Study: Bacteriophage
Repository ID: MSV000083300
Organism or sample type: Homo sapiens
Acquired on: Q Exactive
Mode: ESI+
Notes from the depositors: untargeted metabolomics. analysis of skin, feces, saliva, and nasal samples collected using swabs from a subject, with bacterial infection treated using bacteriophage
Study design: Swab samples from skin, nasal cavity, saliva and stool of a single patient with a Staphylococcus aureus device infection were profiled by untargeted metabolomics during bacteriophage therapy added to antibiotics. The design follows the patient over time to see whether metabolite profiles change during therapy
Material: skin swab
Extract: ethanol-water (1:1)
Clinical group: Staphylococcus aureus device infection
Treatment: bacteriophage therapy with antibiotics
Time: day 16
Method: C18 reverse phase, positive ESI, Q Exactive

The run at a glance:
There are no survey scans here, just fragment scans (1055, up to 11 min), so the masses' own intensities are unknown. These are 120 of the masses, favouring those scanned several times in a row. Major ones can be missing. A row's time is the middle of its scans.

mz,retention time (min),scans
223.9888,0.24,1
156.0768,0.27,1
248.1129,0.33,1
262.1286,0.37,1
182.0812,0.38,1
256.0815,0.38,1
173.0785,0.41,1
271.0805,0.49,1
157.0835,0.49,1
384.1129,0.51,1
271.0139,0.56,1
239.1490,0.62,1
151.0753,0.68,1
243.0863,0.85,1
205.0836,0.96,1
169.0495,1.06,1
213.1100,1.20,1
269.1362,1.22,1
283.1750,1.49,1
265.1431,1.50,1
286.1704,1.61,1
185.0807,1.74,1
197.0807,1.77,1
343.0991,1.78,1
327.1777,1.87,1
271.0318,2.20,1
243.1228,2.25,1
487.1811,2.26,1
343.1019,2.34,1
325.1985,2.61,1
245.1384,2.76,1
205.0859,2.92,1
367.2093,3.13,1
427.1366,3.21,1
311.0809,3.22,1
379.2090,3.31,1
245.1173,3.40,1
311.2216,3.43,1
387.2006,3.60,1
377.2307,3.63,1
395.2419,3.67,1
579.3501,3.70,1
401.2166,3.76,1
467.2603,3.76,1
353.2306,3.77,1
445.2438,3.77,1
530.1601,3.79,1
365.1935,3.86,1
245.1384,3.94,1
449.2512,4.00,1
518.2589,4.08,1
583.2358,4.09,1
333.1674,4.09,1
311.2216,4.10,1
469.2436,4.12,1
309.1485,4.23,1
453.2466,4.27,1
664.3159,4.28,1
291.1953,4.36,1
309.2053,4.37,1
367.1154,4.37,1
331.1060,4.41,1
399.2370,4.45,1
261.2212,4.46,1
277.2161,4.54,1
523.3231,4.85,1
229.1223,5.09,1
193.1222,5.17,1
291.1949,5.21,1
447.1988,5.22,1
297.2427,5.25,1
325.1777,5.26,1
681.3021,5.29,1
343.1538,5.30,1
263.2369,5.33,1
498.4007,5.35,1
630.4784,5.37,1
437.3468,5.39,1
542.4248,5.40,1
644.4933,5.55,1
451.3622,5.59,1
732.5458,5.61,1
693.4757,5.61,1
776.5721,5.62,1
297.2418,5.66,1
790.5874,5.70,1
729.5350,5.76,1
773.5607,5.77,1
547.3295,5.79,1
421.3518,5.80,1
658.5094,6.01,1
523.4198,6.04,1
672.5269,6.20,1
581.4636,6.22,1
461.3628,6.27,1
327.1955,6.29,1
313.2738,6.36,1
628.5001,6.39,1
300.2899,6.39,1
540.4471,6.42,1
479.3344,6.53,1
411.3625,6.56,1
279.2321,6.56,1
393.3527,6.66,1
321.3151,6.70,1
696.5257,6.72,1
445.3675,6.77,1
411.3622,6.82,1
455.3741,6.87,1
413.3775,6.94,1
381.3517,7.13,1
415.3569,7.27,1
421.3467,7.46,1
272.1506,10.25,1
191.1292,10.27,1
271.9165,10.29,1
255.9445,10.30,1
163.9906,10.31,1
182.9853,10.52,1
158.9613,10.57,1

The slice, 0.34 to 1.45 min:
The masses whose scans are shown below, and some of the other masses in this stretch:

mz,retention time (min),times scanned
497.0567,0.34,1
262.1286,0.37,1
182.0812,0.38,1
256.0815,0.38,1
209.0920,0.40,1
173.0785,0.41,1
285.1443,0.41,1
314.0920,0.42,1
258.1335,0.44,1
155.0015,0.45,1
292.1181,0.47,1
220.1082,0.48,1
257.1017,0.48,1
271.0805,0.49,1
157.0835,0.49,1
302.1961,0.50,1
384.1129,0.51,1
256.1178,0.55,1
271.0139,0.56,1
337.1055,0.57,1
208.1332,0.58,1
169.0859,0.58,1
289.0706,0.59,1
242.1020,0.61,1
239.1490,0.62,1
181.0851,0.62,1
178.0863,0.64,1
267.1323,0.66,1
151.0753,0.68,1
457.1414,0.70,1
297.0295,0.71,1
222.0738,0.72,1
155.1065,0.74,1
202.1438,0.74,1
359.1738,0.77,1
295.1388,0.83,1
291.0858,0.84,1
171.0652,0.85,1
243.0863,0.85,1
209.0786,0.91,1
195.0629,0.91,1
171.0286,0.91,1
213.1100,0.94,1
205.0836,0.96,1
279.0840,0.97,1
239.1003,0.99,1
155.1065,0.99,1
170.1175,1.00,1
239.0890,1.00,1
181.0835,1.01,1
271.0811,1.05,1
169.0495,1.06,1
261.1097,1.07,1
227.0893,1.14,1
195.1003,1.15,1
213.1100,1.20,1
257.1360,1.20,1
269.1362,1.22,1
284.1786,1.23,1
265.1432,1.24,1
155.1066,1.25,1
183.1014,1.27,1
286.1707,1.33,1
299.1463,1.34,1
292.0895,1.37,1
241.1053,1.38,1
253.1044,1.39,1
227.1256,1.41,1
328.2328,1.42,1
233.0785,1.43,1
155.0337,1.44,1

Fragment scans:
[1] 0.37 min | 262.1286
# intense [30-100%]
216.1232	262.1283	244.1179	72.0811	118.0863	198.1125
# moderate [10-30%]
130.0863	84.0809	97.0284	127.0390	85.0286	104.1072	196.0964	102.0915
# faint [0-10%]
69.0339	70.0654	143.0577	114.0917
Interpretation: Composition C11H20NO6+; not identified further. Estimated probability 1.00. Class: Carboxylic acids and derivatives.
Annotated peaks: m/z 69.0339 C4H5O+ (loss of C7H15NO5); m/z 70.0654 C4H8N+ (loss of C7H12O6); m/z 72.0811 C4H10N+ (loss of C7H10O6); m/z 84.0809 C5H10N+ (loss of C6H10O6); m/z 85.0286 C4H5O2+ (loss of C7H15NO4); m/z 97.0284 C5H5O2+ (loss of C6H15NO4); m/z 102.0915 C5H12NO+ (loss of C6H8O5); m/z 104.1072 C5H14NO+ (loss of C6H6O5); m/z 114.0917 C6H12NO+ (loss of C5H8O5); m/z 118.0863 C5H12NO2+ (loss of C6H8O4); m/z 127.0390 C6H7O3+ (loss of C5H13NO3); m/z 130.0863 C6H12NO2+ (loss of C5H8O4); m/z 196.0964 C10H14NO3+; m/z 198.1125 C10H16NO3+ (loss of CH2O2 + H2O); m/z 216.1232 C10H18NO4+ (loss of CH2O2); m/z 244.1179 C11H18NO5+ (loss of H2O); m/z 262.1283 C11H20NO6+ (precursor)
Ranked candidates for C11H21NO7 [M+H-H2O]+: N-(1-Deoxy-1-fructosyl)valine, CC(C)C(NCC1(O)OC(CO)C(O)C1O)C(=O)O, p=0.15; CC(C)C(NCC(=O)C(O)C(O)C(O)CO)C(=O)O, p=0.10; N-(1-deoxy-fructopyranos-1-yl)-valine betaine, CC(C)C(NCC1(O)OCC(O)C(O)C1O)C(=O)O, p=0.04; other, p=0.71

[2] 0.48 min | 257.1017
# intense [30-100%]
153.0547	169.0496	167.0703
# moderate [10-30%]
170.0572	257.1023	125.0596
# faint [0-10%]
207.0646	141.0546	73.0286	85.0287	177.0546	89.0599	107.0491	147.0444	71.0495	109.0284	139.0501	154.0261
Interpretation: Tentative composition C12H17O6+. Estimated probability 0.56.
Annotated peaks: m/z 71.0495 C4H7O+ (loss of C8H10O5); m/z 73.0286 C3H5O2+ (loss of C9H12O4); m/z 85.0287 C4H5O2+ (loss of C8H12O4); m/z 89.0599 C4H9O2+ (loss of C8H8O4); m/z 107.0491 C7H7O+ (loss of C5H10O5); m/z 109.0284 C6H5O2+ (loss of C6H12O4); m/z 125.0596 C7H9O2+ (loss of C5H8O4); m/z 141.0546 C7H9O3+ (loss of C5H8O3); m/z 147.0444 C9H7O2+; m/z 153.0547 C8H9O3+ (loss of C4H8O3); m/z 167.0703 C9H11O3+ (loss of C3H6O3); m/z 169.0496 C8H9O4+ (loss of C4H8O2); m/z 170.0572 C8H10O4+•; m/z 177.0546 C10H9O3+; m/z 207.0646 C11H11O4+; m/z 257.1023 C12H17O6+ (precursor)

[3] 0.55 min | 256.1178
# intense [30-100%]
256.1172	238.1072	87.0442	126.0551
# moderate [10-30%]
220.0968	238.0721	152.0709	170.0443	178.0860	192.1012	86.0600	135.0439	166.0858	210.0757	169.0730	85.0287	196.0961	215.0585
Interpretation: Composition C12H18NO5+; not identified further. Estimated probability 0.97.
Annotated peaks: m/z 85.0287 C4H5O2+ (loss of C8H13NO3); m/z 86.0600 C4H8NO+ (loss of C8H10O4); m/z 87.0442 C4H7O2+ (loss of C8H11NO3); m/z 126.0551 C6H8NO2+ (loss of C6H10O3); m/z 135.0439 C8H7O2+ (loss of C4H11NO3); m/z 152.0709 C8H10NO2+ (loss of C4H8O3); m/z 166.0858 C9H12NO2+ (loss of C3H6O3); m/z 169.0730 C8H11NO3+•; m/z 170.0443 C7H8NO4+ (loss of C5H10O); m/z 178.0860 C10H12NO2+ (loss of C2H6O3); m/z 192.1012 C11H14NO2+ (loss of CH2O2 + H2O); m/z 196.0961 C10H14NO3+ (loss of C2H4O2); m/z 210.0757 C10H12NO4+ (loss of C2H6O); m/z 220.0968 C12H14NO3+ (loss of 2 H2O); m/z 238.1072 C12H16NO4+ (loss of H2O); m/z 256.1172 C12H18NO5+ (precursor)

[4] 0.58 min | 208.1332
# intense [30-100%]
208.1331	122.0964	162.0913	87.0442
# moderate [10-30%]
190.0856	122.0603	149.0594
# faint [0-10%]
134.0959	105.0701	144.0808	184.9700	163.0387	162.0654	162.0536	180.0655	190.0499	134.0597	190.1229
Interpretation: Composition C12H18NO2+; not identified further. Estimated probability 0.99.
Annotated peaks: m/z 87.0442 C4H7O2+ (loss of C8H11N); m/z 105.0701 C8H9+ (loss of C4H9NO2); m/z 122.0603 C7H8NO+ (loss of C5H10O); m/z 122.0964 C8H12N+ (loss of C4H6O2); m/z 134.0597 C8H8NO+ (loss of C4H10O); m/z 134.0959 C9H12N+ (loss of C3H6O2); m/z 144.0808 C10H10N+; m/z 149.0594 C9H9O2+ (loss of C3H9N); m/z 162.0913 C10H12NO+ (loss of C2H6O); m/z 208.1331 C12H18NO2+ (precursor)

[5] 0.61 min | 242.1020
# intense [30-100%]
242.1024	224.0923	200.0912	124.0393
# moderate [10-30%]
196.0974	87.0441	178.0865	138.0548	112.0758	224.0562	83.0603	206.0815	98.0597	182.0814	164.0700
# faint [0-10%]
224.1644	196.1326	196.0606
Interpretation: Composition C11H16NO5+; not identified further. Another ion of the same compound would help confirm this. Estimated probability 0.95.
Annotated peaks: m/z 87.0441 C4H7O2+ (loss of C7H9NO3); m/z 98.0597 C5H8NO+ (loss of C6H8O4); m/z 112.0758 C6H10NO+ (loss of C5H6O4); m/z 124.0393 C6H6NO2+ (loss of C5H10O3); m/z 138.0548 C7H8NO2+ (loss of C4H8O3); m/z 164.0700 C9H10NO2+ (loss of C2H6O3); m/z 178.0865 C10H12NO2+ (loss of CH2O2 + H2O); m/z 182.0814 C9H12NO3+ (loss of C2H4O2); m/z 196.0606 C9H10NO4+ (loss of C2H6O); m/z 196.0974 C10H14NO3+ (loss of CH2O2); m/z 200.0912 C9H14NO4+ (loss of C2H2O); m/z 206.0815 C11H12NO3+ (loss of 2 H2O); m/z 224.0923 C11H14NO4+ (loss of H2O); m/z 242.1024 C11H16NO5+ (precursor)

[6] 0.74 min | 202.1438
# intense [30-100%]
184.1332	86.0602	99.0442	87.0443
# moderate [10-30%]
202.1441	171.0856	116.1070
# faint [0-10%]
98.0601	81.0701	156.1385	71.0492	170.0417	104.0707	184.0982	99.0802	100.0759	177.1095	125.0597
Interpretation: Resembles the [M+H]+ spectrum of a known compound (CCCCCCNCCCC(=O)O, m/z 188.1645); the precursor differs by +O -H2. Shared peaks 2, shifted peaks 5. Formula C10H19NO3, [M+H]+. The formula is firmer than the structure.
Annotated peaks: m/z 86.0602 C4H8NO+ (loss of C6H12O2); m/z 87.0443 C4H7O2+ (loss of C6H13NO); m/z 99.0802 C6H11O+ (loss of C4H9NO2); m/z 100.0759 C5H10NO+ (loss of C5H10O2); m/z 116.1070 C6H14NO+ (loss of C4H6O2); m/z 156.1385 C9H18NO+ (loss of CH2O2); m/z 184.1332 C10H18NO2+ (loss of H2O); m/z 202.1441 C10H20NO3+ (precursor)

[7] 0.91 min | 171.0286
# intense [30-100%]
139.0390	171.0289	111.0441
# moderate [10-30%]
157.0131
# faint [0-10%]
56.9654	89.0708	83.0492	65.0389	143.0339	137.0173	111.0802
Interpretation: Tentative composition C7H7O5+. This spectrum alone may not be enough to confirm it.

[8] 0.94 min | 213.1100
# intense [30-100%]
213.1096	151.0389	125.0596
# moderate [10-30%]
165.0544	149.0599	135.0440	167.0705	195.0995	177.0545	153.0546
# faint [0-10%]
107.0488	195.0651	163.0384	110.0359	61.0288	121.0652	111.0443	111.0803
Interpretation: Tentative composition C9H18NaO4+. This spectrum alone may not be enough to confirm it.

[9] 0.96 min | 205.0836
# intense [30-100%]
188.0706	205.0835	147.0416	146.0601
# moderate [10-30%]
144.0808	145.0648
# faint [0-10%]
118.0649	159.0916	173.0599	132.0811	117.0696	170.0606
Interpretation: Tentative composition C10H14NaO3+. A better scan would help confirm this. Some main peaks are unassigned, so the spectrum may be mixed.

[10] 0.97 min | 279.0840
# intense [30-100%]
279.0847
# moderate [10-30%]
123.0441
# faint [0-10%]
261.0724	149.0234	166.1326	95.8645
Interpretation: Composition C12H16NaO6+; not identified further. Estimated probability 0.96.
Annotated peaks: m/z 123.0441 C7H7O2+ (loss of C5H9NaO4); m/z 149.0234 C8H5O3+; m/z 261.0724 C12H14NaO5+ (loss of H2O); m/z 279.0847 C12H16NaO6+ (precursor)

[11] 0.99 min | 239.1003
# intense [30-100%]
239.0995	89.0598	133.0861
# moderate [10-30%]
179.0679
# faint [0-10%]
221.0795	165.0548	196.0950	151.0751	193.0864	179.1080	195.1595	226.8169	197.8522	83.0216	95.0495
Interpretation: C9H16N2NaO4+; most likely C9H16N2O4 as [M+Na]+. No structure assigned. Estimated probability 0.76.
Annotated peaks: m/z 89.0598 C4H9O2+ (loss of C5H7N2NaO2); m/z 133.0861 C6H13O3+ (loss of C3H3N2NaO); m/z 151.0751 C9H11O2+; m/z 165.0548 C9H9O3+; m/z 179.0679 C8H12NaO3+ (loss of CH4N2O); m/z 196.0950 C8H15NNaO3+ (loss of HNCO); m/z 239.0995 C9H16N2NaO4+ (precursor)

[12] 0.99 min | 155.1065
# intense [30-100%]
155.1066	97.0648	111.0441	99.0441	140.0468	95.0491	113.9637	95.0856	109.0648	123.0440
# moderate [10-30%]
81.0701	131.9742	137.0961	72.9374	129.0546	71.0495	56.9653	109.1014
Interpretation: C9H15O2+; most likely C9H14O2 as [M+H]+. No structure assigned. Estimated probability 0.84.
Annotated peaks: m/z 71.0495 C4H7O+ (loss of C5H8O); m/z 81.0701 C6H9+ (loss of C3H6O2); m/z 95.0491 C6H7O+ (loss of C3H8O); m/z 95.0856 C7H11+ (loss of C2H4O2); m/z 97.0648 C6H9O+ (loss of C3H6O); m/z 99.0441 C5H7O2+ (loss of C4H8); m/z 109.0648 C7H9O+ (loss of C2H6O); m/z 109.1014 C8H13+ (loss of CH2O2); m/z 111.0441 C6H7O2+ (loss of C3H8); m/z 137.0961 C9H13O+ (loss of H2O); m/z 155.1066 C9H15O2+ (precursor)

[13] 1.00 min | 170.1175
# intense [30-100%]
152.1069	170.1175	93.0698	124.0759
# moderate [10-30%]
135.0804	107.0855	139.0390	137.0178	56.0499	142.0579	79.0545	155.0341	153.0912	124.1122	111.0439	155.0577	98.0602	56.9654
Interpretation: C9H16NO2+; most likely C9H15NO2 as [M+H]+. No structure assigned. Estimated probability 0.71.
Annotated peaks: m/z 56.0499 C3H6N+ (loss of C6H10O2); m/z 79.0545 C6H7+ (loss of C3H9NO2); m/z 93.0698 C7H9+ (loss of C2H7NO2); m/z 98.0602 C5H8NO+ (loss of C4H8O); m/z 107.0855 C8H11+ (loss of CH5NO2); m/z 111.0439 C6H7O2+ (loss of C3H9N); m/z 124.0759 C7H10NO+ (loss of C2H6O); m/z 124.1122 C8H14N+ (loss of CH2O2); m/z 135.0804 C9H11O+ (loss of H2O + NH3); m/z 152.1069 C9H14NO+ (loss of H2O); m/z 153.0912 C9H13O2+ (loss of NH3); m/z 170.1175 C9H16NO2+ (precursor)
Ranked candidates for C9H15NO2 [M+H]+: 1-(aminomethyl)-5-methyl-8-oxabicyclo[3.2.1]octan-3-one, CC12CCC(CN)(CC(=O)C1)O2, p=0.08; NCC1(CC(=O)O)CC=CCC1 (in silico), p=0.06; other, p=0.86

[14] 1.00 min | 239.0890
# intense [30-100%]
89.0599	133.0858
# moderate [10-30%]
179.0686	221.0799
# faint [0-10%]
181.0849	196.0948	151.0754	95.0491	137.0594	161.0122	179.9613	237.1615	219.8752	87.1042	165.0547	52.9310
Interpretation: C10H16NaO5+; most likely C10H16O5 as [M+Na]+. No structure assigned. Estimated probability 0.72.
Annotated peaks: m/z 89.0599 C4H9O2+ (loss of C6H7NaO3); m/z 95.0491 C6H7O+ (loss of C4H9NaO4); m/z 133.0858 C6H13O3+ (loss of C4H3NaO2); m/z 137.0594 C8H9O2+; m/z 151.0754 C9H11O2+; m/z 165.0547 C9H9O3+; m/z 179.0686 C8H12NaO3+ (loss of C2H4O2)

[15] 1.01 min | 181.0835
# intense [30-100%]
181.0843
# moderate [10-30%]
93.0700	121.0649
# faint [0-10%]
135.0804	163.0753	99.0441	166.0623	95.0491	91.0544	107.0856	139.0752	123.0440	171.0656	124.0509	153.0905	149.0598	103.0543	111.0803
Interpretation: Tentative composition C8H14NaO3+. This spectrum alone may not be enough to confirm it. Estimated probability 0.72.
Annotated peaks: m/z 91.0544 C7H7+; m/z 93.0700 C7H9+; m/z 95.0491 C6H7O+; m/z 99.0441 C5H7O2+ (loss of C3H7NaO); m/z 103.0543 C8H7+; m/z 107.0856 C8H11+; m/z 111.0803 C7H11O+ (loss of CH3NaO2); m/z 121.0649 C8H9O+; m/z 139.0752 C8H11O2+; m/z 181.0843 C8H14NaO3+ (precursor)

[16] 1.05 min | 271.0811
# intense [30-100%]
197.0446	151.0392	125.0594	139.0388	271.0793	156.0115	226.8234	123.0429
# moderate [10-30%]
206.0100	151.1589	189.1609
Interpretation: Tentative composition C12H15O7+. Estimated probability 0.74.
Annotated peaks: m/z 125.0594 C7H9O2+ (loss of C5H6O5); m/z 139.0388 C7H7O3+ (loss of C5H8O4); m/z 151.0392 C8H7O3+ (loss of C4H8O4); m/z 197.0446 C9H9O5+ (loss of C3H6O2); m/z 271.0793 C12H15O7+ (precursor)
Ranked candidates for C12H14O7 [M+H]+: COC(=O)C(O)(C(=O)OC)c1cc(O)cc(OC)c1, p=0.14; CCOC(=O)C(O)=CC(=O)C=C(O)C(O)=CC(C)=O, p=0.05; COC(=O)C1=C(C(=O)OC)C2(O)C(=O)C(C)OC12C, p=0.04; Cc1cc(O)cc(O)c1C(=O)OC(C)C(O)C(=O)O, p=0.03; other, p=0.74

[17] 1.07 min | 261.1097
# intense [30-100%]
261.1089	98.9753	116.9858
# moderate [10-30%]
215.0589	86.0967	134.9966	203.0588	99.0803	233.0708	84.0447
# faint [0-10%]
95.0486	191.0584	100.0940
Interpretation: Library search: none. No confident formula. Low-mass fragments fit 99.0803 C6H11O+, 95.0486 C6H7O+, 86.0967 C5H12N+, 84.0447 C4H6NO+.

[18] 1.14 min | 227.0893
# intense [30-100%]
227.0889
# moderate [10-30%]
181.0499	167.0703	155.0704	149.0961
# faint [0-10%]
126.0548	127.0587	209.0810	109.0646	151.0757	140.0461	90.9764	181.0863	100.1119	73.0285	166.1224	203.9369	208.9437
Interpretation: Tentative composition C9H16NaO5+. A better scan would help confirm this.

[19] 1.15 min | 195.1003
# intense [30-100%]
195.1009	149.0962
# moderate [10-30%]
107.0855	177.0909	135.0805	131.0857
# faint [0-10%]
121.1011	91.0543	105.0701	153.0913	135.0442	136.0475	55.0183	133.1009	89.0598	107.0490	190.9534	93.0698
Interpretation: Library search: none. No confident formula. Neutral losses: H2O to 177.0909, C2H2O3 to 121.1011. Low-mass fragments fit 153.0913 C9H13O2+, 149.0962 C10H13O+, 135.0805 C9H11O+, 133.1009 C10H13+, 131.0857 C10H11+, 121.1011 C9H13+, 107.0855 C8H11+, 107.0490 C7H7O+, 105.0701 C8H9+, 93.0698 C7H9+, 91.0543 C7H7+, 89.0598 C4H9O2+, 55.0183 C3H3O+.

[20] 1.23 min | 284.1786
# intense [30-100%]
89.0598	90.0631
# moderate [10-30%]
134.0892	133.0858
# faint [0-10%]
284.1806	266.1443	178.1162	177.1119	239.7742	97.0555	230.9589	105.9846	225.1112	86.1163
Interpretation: [M+H]+ of C12H26O7, probably Hexaethylene glycol, OCCOCCOCCOCCOCCOCCO. Estimated probability 0.74. Class: Organooxygen compounds. The selected precursor is its M+1 isotope peak.

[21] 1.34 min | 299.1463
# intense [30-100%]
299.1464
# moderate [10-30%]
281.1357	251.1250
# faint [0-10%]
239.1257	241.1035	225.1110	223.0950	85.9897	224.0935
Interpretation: C13H24NaO6+; most likely C13H24O6 as [M+Na]+. No structure assigned. Estimated probability 0.90.
Annotated peaks: m/z 223.0950 C10H16NaO4+ (loss of C3H8O2); m/z 239.1257 C11H20NaO4+ (loss of C2H4O2); m/z 251.1250 C12H20NaO4+ (loss of CH4O2); m/z 281.1357 C13H22NaO5+ (loss of H2O); m/z 299.1464 C13H24NaO6+ (precursor)

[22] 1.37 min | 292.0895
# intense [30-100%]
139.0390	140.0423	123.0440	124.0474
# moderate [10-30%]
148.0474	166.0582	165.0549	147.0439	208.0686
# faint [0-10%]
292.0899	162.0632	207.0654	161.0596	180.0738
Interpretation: Composition C15H15O6+; not identified further. The selected precursor is its M+1 isotope peak.

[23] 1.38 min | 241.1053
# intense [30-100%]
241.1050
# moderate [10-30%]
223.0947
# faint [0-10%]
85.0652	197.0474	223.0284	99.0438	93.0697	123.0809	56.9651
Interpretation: Tentative composition C10H18NaO5+. A better scan would help confirm this. Estimated probability 0.85.
Annotated peaks: m/z 85.0652 C5H9O+ (loss of C5H9NaO4); m/z 93.0697 C7H9+; m/z 99.0438 C5H7O2+ (loss of C5H11NaO3); m/z 123.0809 C8H11O+; m/z 223.0947 C10H16NaO4+ (loss of H2O); m/z 241.1050 C10H18NaO5+ (precursor)

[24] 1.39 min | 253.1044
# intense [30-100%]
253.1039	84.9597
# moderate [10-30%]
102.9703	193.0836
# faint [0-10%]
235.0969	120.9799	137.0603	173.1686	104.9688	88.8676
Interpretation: Likely inorganic or metal-containing ion. Estimated probability 0.80.

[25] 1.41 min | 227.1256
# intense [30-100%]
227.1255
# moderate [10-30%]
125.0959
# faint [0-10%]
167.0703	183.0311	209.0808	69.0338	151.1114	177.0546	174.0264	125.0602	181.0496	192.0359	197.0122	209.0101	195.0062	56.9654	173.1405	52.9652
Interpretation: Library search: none. No confident formula. Low-mass fragments fit 167.0703 C9H11O3+, 151.1114 C10H15O+.

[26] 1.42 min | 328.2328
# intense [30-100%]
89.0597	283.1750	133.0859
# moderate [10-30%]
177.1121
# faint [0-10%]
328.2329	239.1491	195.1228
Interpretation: Tentatively CCOCCOCCOCCOCCOCCOCCO (C14H30O7, [M+NH4]+). Estimated probability 0.63. Class: Organooxygen compounds.
Annotated peaks: m/z 89.0597 C4H9O2+; m/z 133.0859 C6H13O3+; m/z 177.1121 C8H17O4+; m/z 239.1491 C10H23O6+ (loss of C4H11NO); m/z 283.1750 C12H27O7+ (loss of C2H7N); m/z 328.2329 C14H34NO7+ (precursor)
Ranked candidates for C14H30O7 [M+NH4]+: CCOCCOCCOCCOCCOCCOCCO, p=0.63; other, p=0.37

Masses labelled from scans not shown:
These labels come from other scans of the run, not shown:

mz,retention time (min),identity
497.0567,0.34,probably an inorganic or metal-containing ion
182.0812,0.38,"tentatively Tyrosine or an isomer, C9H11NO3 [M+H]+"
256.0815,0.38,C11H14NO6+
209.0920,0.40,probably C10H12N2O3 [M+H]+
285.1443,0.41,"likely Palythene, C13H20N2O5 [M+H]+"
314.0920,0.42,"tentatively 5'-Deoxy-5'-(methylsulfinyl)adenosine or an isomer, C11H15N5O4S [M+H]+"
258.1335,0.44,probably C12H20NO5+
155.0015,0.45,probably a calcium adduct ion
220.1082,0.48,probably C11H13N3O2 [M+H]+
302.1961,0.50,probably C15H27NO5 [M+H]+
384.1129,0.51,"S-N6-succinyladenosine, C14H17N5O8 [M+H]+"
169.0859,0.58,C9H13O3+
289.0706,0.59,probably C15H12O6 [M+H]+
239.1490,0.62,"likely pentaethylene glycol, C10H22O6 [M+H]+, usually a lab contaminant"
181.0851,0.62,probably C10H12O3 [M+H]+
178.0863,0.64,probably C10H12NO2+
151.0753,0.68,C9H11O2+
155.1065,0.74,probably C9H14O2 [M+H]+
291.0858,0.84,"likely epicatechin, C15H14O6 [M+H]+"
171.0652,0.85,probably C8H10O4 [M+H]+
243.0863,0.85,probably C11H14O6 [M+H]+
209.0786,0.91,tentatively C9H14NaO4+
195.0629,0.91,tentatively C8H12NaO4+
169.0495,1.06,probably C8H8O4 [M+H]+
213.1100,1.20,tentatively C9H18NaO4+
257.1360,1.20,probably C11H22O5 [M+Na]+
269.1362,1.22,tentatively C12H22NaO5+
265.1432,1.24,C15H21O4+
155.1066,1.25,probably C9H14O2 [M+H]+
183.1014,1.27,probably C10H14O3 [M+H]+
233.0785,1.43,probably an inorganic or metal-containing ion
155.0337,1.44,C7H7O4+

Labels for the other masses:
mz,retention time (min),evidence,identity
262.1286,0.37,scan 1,C11H20NO6+
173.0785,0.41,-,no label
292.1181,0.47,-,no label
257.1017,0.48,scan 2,tentatively C12H17O6+
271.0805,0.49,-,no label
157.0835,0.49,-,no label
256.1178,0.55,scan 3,C12H18NO5+
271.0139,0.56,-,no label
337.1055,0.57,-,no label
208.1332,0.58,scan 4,C12H18NO2+
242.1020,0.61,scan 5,probably C11H16NO5+
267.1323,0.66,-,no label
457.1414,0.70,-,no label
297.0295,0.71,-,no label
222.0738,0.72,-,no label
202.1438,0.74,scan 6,probably C10H19NO3 [M+H]+
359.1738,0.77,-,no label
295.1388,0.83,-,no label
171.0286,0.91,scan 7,tentatively C7H7O5+
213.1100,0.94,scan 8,tentatively C9H18NaO4+
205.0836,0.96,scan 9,tentatively C10H14NaO3+ (the spectrum may be mixed)
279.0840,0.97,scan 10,C12H16NaO6+
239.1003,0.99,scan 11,probably C9H16N2O4 [M+Na]+
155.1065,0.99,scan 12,probably C9H14O2 [M+H]+
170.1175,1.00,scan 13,probably C9H15NO2 [M+H]+
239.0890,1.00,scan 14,probably C10H16O5 [M+Na]+
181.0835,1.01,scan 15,tentatively C8H14NaO3+
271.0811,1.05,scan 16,tentatively C12H15O7+
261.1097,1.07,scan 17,no label
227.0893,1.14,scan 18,tentatively C9H16NaO5+
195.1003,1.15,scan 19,no label
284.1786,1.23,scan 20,perhaps an isotope peak of C12H27O7+
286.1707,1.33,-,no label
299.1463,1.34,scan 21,probably C13H24O6 [M+Na]+
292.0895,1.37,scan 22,perhaps an isotope peak of C15H15O6+
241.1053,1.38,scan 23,tentatively C10H18NaO5+
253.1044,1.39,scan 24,probably an inorganic or metal-containing ion
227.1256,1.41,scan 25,no label
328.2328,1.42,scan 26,"tentatively CCOCCOCCOCCOCCOCCOCCO, C14H30O7 [M+NH4]+, usually a lab contaminant"